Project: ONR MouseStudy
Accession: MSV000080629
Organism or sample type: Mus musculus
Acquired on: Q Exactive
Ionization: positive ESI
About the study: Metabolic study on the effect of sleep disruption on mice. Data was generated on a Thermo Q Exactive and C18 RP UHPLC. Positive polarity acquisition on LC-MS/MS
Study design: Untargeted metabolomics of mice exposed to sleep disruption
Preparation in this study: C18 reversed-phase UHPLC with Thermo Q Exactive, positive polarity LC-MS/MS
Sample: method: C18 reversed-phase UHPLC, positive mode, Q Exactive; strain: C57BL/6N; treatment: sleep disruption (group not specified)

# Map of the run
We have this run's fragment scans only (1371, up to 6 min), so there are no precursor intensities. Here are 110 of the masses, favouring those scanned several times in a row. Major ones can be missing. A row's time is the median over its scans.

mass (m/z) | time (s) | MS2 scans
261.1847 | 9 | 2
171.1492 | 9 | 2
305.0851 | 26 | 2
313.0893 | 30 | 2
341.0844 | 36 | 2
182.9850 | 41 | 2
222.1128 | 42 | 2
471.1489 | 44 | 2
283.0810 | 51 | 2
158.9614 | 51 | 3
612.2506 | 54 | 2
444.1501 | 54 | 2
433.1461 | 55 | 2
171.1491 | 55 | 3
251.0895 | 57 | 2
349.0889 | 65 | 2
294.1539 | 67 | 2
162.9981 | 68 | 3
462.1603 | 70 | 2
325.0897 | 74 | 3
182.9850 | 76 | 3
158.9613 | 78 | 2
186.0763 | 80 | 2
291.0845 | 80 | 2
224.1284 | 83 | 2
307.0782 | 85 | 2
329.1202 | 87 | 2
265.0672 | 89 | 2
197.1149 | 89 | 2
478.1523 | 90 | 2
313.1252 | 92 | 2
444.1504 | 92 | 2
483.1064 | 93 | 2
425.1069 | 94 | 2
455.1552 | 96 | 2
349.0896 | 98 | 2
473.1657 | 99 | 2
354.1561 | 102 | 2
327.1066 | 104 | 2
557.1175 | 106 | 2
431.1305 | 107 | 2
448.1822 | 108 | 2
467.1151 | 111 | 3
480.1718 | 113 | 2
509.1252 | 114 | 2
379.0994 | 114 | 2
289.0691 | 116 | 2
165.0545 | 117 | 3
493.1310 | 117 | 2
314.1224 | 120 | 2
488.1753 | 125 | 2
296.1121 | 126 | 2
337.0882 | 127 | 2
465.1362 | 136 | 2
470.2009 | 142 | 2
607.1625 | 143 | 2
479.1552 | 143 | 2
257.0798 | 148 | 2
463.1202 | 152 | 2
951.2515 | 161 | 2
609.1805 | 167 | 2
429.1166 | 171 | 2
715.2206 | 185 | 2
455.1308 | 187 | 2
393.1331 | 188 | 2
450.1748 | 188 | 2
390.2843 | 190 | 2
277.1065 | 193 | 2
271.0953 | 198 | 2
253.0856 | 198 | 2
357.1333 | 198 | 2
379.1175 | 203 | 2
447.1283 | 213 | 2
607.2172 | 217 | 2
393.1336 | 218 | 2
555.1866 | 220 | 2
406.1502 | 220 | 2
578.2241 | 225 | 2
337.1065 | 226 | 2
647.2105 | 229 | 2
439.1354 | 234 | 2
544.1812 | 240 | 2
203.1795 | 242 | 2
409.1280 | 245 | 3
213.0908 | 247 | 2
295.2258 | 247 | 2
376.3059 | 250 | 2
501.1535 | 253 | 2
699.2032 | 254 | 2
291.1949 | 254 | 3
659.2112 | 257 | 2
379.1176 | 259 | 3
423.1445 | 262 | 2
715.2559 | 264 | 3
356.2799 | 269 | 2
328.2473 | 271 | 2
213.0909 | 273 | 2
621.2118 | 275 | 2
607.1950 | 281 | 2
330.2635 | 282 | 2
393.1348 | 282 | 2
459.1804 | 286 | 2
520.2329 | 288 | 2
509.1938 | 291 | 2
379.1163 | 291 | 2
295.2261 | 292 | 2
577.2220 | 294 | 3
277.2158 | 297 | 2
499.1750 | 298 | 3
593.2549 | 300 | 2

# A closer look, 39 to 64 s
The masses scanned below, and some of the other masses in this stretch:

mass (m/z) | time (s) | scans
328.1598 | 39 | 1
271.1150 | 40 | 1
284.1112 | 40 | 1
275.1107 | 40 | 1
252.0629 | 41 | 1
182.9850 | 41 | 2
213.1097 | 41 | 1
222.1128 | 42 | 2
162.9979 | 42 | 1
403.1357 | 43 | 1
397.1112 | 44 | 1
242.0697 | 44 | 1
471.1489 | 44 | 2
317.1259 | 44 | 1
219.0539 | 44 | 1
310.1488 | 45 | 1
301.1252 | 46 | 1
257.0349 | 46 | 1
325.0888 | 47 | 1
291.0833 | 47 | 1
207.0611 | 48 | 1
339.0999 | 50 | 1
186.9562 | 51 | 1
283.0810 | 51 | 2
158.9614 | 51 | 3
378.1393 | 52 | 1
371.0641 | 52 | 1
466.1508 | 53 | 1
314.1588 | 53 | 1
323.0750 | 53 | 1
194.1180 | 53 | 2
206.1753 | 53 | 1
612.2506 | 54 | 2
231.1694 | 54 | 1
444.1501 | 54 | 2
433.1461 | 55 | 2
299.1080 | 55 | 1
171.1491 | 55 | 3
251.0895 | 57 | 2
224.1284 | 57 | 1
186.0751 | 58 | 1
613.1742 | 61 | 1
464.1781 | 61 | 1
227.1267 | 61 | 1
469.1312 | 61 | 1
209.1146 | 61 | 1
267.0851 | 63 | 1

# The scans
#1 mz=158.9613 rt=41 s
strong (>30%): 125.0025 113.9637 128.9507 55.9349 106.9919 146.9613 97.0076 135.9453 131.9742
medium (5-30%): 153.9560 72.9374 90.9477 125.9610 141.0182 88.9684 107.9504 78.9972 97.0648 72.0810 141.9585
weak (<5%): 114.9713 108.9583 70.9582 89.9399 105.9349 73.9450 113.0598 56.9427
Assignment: Reads as salt cluster ion.

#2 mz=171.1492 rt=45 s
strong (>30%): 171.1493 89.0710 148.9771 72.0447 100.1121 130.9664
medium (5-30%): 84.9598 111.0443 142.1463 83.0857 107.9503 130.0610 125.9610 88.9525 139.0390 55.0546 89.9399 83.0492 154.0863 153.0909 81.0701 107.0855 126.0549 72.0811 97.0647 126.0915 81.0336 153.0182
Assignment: Ion C9H19N2O+, likely [M+H]+ of C9H18N2O; structure open.

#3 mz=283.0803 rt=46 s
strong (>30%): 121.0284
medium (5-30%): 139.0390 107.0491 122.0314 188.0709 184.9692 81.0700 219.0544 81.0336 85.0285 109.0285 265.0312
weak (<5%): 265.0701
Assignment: The ion is C13H15O7+.
Assigned peaks: 81.0336 = C5H5O+; 81.0700 = C6H9+; 85.0285 = C4H5O2+; 107.0491 = C7H7O+; 109.0285 = C6H5O2+; 121.0284 = C7H5O2+; 139.0390 = C7H7O3+; 265.0701 = C13H13O6+ (loss of H2O)

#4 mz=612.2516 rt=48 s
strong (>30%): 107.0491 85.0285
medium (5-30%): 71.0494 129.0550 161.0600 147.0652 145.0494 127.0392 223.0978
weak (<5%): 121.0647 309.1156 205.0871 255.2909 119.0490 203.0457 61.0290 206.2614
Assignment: Ion C25H42NO16+, likely [M+NH4]+ of C25H38O16; structure open.
Assigned peaks: 71.0494 = C4H7O+; 85.0285 = C4H5O2+; 107.0491 = C7H7O+; 121.0647 = C8H9O+; 127.0392 = C6H7O3+; 129.0550 = C6H9O3+; 145.0494 = C6H9O4+; 147.0652 = C6H11O4+; 161.0600 = C10H9O2+; 223.0978 = C12H15O4+

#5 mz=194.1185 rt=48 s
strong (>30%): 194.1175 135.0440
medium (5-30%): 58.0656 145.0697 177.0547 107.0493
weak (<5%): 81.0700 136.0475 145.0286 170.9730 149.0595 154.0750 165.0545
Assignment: Ion formula probably C11H16NO2+.
Assigned peaks: 58.0656 = C3H8N+; 81.0700 = C6H9+; 107.0493 = C7H7O+ (loss of C4H9NO); 135.0440 = C8H7O2+ (loss of C3H9N); 149.0595 = C9H9O2+ (loss of C2H7N); 194.1175 = C11H16NO2+ (precursor)

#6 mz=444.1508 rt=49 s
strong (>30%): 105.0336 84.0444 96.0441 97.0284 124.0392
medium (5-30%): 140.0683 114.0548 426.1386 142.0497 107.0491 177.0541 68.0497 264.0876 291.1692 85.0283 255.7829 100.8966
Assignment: Ion formula probably C19H26NO11+.
Assigned peaks: 68.0497 = C4H6N+; 84.0444 = C4H6NO+; 85.0283 = C4H5O2+; 96.0441 = C5H6NO+; 97.0284 = C5H5O2+; 105.0336 = C7H5O+; 107.0491 = C7H7O+; 114.0548 = C5H8NO2+; 124.0392 = C6H6NO2+; 142.0497 = C6H8NO3+; 177.0541 = C10H9O3+; 264.0876 = C13H14NO5+; 426.1386 = C19H24NO10+ (loss of H2O)

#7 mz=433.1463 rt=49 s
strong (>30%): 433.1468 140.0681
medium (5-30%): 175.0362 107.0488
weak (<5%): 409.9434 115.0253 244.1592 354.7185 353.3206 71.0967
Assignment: Ion formula probably C20H26NaO9+. Another ion of the same compound would help confirm this.

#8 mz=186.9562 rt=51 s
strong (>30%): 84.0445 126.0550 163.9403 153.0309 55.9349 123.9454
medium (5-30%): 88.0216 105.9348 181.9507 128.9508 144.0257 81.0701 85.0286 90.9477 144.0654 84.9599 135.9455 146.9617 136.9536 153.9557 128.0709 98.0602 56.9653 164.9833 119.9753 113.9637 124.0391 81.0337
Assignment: Reads as inorganic or metal-containing ion.

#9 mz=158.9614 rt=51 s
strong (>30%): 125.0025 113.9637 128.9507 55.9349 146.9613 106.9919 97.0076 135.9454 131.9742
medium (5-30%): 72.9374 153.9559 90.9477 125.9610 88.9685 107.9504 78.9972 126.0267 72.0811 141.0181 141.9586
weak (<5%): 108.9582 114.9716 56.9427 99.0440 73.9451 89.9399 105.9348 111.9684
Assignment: Reads as salt cluster ion.

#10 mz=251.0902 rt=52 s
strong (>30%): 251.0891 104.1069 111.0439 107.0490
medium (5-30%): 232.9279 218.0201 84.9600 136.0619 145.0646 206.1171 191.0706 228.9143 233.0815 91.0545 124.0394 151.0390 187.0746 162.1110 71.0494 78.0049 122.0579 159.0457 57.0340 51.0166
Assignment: Ion formula probably C11H16NaO5+. Another ion of the same compound would help confirm this.

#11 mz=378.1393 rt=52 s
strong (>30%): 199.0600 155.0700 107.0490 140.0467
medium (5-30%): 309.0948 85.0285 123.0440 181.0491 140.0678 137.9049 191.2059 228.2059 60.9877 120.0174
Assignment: Likely Glucosyringic acid, COc1cc(C(=O)O)cc(OC)c1OC1OC(CO)C(O)C(O)C1O or a close isomer (C15H20O10, [M+NH4]+). A better scan would help confirm this.
Assigned peaks: 85.0285 = C4H5O2+; 107.0490 = C7H7O+; 123.0440 = C7H7O2+; 140.0467 = C7H8O3+•; 155.0700 = C8H11O3+; 181.0491 = C9H9O4+; 199.0600 = C9H11O5+
Possible structures for C15H20O10 [M+NH4]+ (probability): Glucosyringic acid, COc1cc(C(=O)O)cc(OC)c1OC1OC(CO)C(O)C(O)C1O: 36%; Benzoic acid + 1O, 2MeO, O-Hex, COc1cc(C(=O)OC2OC(CO)C(O)C(O)C2O)cc(OC)c1O: 11%; something else: 53%

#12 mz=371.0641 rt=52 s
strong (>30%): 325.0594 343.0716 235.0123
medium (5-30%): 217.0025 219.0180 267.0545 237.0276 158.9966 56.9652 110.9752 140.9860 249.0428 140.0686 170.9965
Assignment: Reads as metal adduct ion.

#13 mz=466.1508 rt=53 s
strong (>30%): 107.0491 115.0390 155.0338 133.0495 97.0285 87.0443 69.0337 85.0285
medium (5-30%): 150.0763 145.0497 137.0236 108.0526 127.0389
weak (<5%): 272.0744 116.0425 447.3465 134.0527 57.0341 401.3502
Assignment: Small ions: 115.0390 C5H7O3+, 87.0443 C4H7O2+, 85.0285 C4H5O2+.

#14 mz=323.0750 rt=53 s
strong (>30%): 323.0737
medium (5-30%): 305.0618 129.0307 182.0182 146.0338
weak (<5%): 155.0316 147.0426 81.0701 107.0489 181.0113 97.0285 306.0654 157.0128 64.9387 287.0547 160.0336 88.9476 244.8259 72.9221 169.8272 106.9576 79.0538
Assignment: Formula candidates: C13H16NaO8+, score 0.46. Losses from the precursor: 2 H2O to 287.0547. Small ions: 81.0701 C6H9+, 79.0538 C6H7+.

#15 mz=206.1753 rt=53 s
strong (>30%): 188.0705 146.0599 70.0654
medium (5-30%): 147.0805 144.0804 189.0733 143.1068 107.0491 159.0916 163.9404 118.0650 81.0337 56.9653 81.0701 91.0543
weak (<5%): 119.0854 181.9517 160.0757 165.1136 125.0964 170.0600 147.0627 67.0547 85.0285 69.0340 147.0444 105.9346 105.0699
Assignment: Ion formula probably C10H24NO3+. A better scan would help confirm this. Much of the strong signal is not assigned to this ion.

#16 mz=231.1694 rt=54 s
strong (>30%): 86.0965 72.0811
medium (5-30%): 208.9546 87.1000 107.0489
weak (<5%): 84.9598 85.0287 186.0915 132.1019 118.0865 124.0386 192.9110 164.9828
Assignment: Ion C11H23N2O3+, likely [M+H]+ of C11H22N2O3; structure open.
Assigned peaks: 72.0811 = C4H10N+; 85.0287 = C4H5O2+; 86.0965 = C5H12N+; 107.0489 = C7H7O+
Possible structures for C11H22N2O3 [M+H]+ (probability): Valylleucine, CC(C)CC(NC(=O)C(N)C(C)C)C(=O)O: 18%; ValylIsoleucine, CCC(C)C(NC(=O)C(N)C(C)C)C(=O)O: 8%; something else: 74%

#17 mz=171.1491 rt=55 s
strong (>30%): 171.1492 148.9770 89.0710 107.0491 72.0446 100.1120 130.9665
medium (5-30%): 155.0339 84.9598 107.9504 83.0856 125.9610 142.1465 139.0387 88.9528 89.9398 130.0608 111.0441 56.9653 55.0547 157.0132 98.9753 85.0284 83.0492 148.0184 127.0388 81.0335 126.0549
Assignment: Ion formula probably C9H19N2O+.

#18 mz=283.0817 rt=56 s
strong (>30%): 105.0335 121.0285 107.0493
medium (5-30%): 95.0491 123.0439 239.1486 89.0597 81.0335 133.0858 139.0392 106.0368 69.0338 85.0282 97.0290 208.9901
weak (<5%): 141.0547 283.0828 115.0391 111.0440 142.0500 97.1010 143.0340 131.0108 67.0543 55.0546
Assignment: Ion formula probably C13H15O7+.
Assigned peaks: 69.0338 = C4H5O+; 81.0335 = C5H5O+; 85.0282 = C4H5O2+; 89.0597 = C4H9O2+; 95.0491 = C6H7O+; 97.0290 = C5H5O2+; 105.0335 = C7H5O+; 107.0493 = C7H7O+; 115.0391 = C5H7O3+; 121.0285 = C7H5O2+; 123.0439 = C7H7O2+; 139.0392 = C7H7O3+; 141.0547 = C7H9O3+; 283.0828 = C13H15O7+ (precursor)
Possible structures for C13H14O7 [M+H]+ (probability): O=C(OC1C(=O)C(O)C(O)OC1CO)c1ccccc1: 16%; O=Cc1ccc(OC2=C(O)C(O)C(O)C(CO)O2)cc1: 7%; [(3R,4S,5R,6R)-4,5,6-trihydroxy-2-oxooxepan-3-yl] benzoate, O=C(OC1C(=O)OCC(O)C(O)C1O)c1ccccc1: 6%; something else: 71%

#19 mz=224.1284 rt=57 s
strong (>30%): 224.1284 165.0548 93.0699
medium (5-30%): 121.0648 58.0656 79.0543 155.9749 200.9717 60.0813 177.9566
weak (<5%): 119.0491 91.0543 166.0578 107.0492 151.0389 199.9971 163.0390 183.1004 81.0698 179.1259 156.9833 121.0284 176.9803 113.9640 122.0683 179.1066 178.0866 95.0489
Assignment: The ion is C12H18NO3+.
Assigned peaks: 58.0656 = C3H8N+; 60.0813 = C3H10N+; 79.0543 = C6H7+; 91.0543 = C7H7+; 93.0699 = C7H9+; 107.0492 = C7H7O+; 119.0491 = C8H7O+; 121.0648 = C8H9O+; 151.0389 = C8H7O3+ (loss of C4H11N); 165.0548 = C9H9O3+ (loss of C3H9N); 224.1284 = C12H18NO3+ (precursor)

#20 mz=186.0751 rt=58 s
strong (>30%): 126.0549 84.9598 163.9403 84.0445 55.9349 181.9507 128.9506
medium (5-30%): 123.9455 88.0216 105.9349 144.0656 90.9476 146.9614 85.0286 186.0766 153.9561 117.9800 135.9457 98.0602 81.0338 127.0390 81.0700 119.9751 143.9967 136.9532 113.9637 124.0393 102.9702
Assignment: Ion formula probably C8H12NO4+. A better scan would help confirm this. Much of the strong signal is not assigned to this ion.

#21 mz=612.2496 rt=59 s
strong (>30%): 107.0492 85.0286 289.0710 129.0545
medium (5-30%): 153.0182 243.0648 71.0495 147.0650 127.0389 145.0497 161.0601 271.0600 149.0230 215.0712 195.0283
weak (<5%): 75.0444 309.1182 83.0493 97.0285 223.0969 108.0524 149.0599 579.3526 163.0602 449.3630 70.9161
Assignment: Ion C25H42NO16+, likely [M+NH4]+ of C25H38O16; structure open.
Assigned peaks: 71.0495 = C4H7O+; 75.0444 = C3H7O2+; 83.0493 = C5H7O+; 85.0286 = C4H5O2+; 97.0285 = C5H5O2+; 107.0492 = C7H7O+; 127.0389 = C6H7O3+; 129.0545 = C6H9O3+; 145.0497 = C6H9O4+; 147.0650 = C6H11O4+; 149.0230 = C8H5O3+; 153.0182 = C7H5O4+; 161.0601 = C10H9O2+; 195.0283 = C9H7O5+; 215.0712 = C13H11O3+; 223.0969 = C12H15O4+; 243.0648 = C14H11O4+; 271.0600 = C15H11O5+; 289.0710 = C15H13O6+; 309.1182 = C12H21O9+

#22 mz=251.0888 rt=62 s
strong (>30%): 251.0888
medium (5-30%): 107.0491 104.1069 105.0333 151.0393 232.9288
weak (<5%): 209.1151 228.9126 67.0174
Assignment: Ion formula probably C11H16NaO5+. Another ion of the same compound would help confirm this.
Assigned peaks: 67.0174 = C4H3O+; 105.0333 = C7H5O+; 107.0491 = C7H7O+; 151.0393 = C8H7O3+; 251.0888 = C11H16NaO5+ (precursor)

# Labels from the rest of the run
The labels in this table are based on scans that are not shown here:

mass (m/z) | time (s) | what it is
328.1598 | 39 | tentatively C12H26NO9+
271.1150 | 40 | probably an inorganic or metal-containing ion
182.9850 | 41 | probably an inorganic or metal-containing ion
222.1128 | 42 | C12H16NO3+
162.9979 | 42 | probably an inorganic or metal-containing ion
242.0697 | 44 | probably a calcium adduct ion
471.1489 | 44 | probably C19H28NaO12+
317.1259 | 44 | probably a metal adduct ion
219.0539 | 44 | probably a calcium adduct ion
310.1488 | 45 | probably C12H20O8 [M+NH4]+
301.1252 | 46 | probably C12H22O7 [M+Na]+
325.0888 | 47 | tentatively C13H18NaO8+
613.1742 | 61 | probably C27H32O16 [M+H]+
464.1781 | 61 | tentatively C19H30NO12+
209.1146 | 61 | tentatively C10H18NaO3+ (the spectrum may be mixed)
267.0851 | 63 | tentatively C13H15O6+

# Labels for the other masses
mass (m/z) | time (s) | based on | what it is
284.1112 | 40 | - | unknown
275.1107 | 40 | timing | probably [M+H-H2O]+ of the molecule that gives 310.1488 (C12H20O8)
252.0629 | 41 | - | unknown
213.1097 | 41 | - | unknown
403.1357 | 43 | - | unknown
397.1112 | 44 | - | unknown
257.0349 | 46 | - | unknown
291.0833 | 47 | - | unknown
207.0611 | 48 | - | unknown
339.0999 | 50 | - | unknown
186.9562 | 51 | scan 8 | probably an inorganic or metal-containing ion
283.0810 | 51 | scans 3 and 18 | C13H15O7+
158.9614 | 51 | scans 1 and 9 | probably a salt cluster ion
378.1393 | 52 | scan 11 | likely Glucosyringic acid or an isomer, C15H20O10 [M+NH4]+
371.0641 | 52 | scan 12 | probably a metal adduct ion
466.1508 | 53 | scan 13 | unknown
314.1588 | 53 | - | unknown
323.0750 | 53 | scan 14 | unknown
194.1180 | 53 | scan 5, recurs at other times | tentatively C11H16NO2+ (perhaps background, or a peak's tail)
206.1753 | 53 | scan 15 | tentatively C10H24NO3+ (the spectrum may be mixed)
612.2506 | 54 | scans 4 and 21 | probably C25H38O16 [M+NH4]+
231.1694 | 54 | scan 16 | probably C11H22N2O3 [M+H]+
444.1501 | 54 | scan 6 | tentatively C19H26NO11+
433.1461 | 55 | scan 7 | tentatively C20H26NaO9+
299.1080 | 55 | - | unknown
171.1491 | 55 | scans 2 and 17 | probably C9H18N2O [M+H]+
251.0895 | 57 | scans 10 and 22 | tentatively C11H16NaO5+
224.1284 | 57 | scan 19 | C12H18NO3+
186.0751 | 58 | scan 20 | tentatively C8H12NO4+ (the spectrum may be mixed)
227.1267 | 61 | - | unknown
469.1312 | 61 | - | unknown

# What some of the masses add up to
- At 45 s, 2 masses probably come from one molecule, C12H20O8: 310.1488 [M+NH4]+ and 275.1107 [M+H-H2O]+.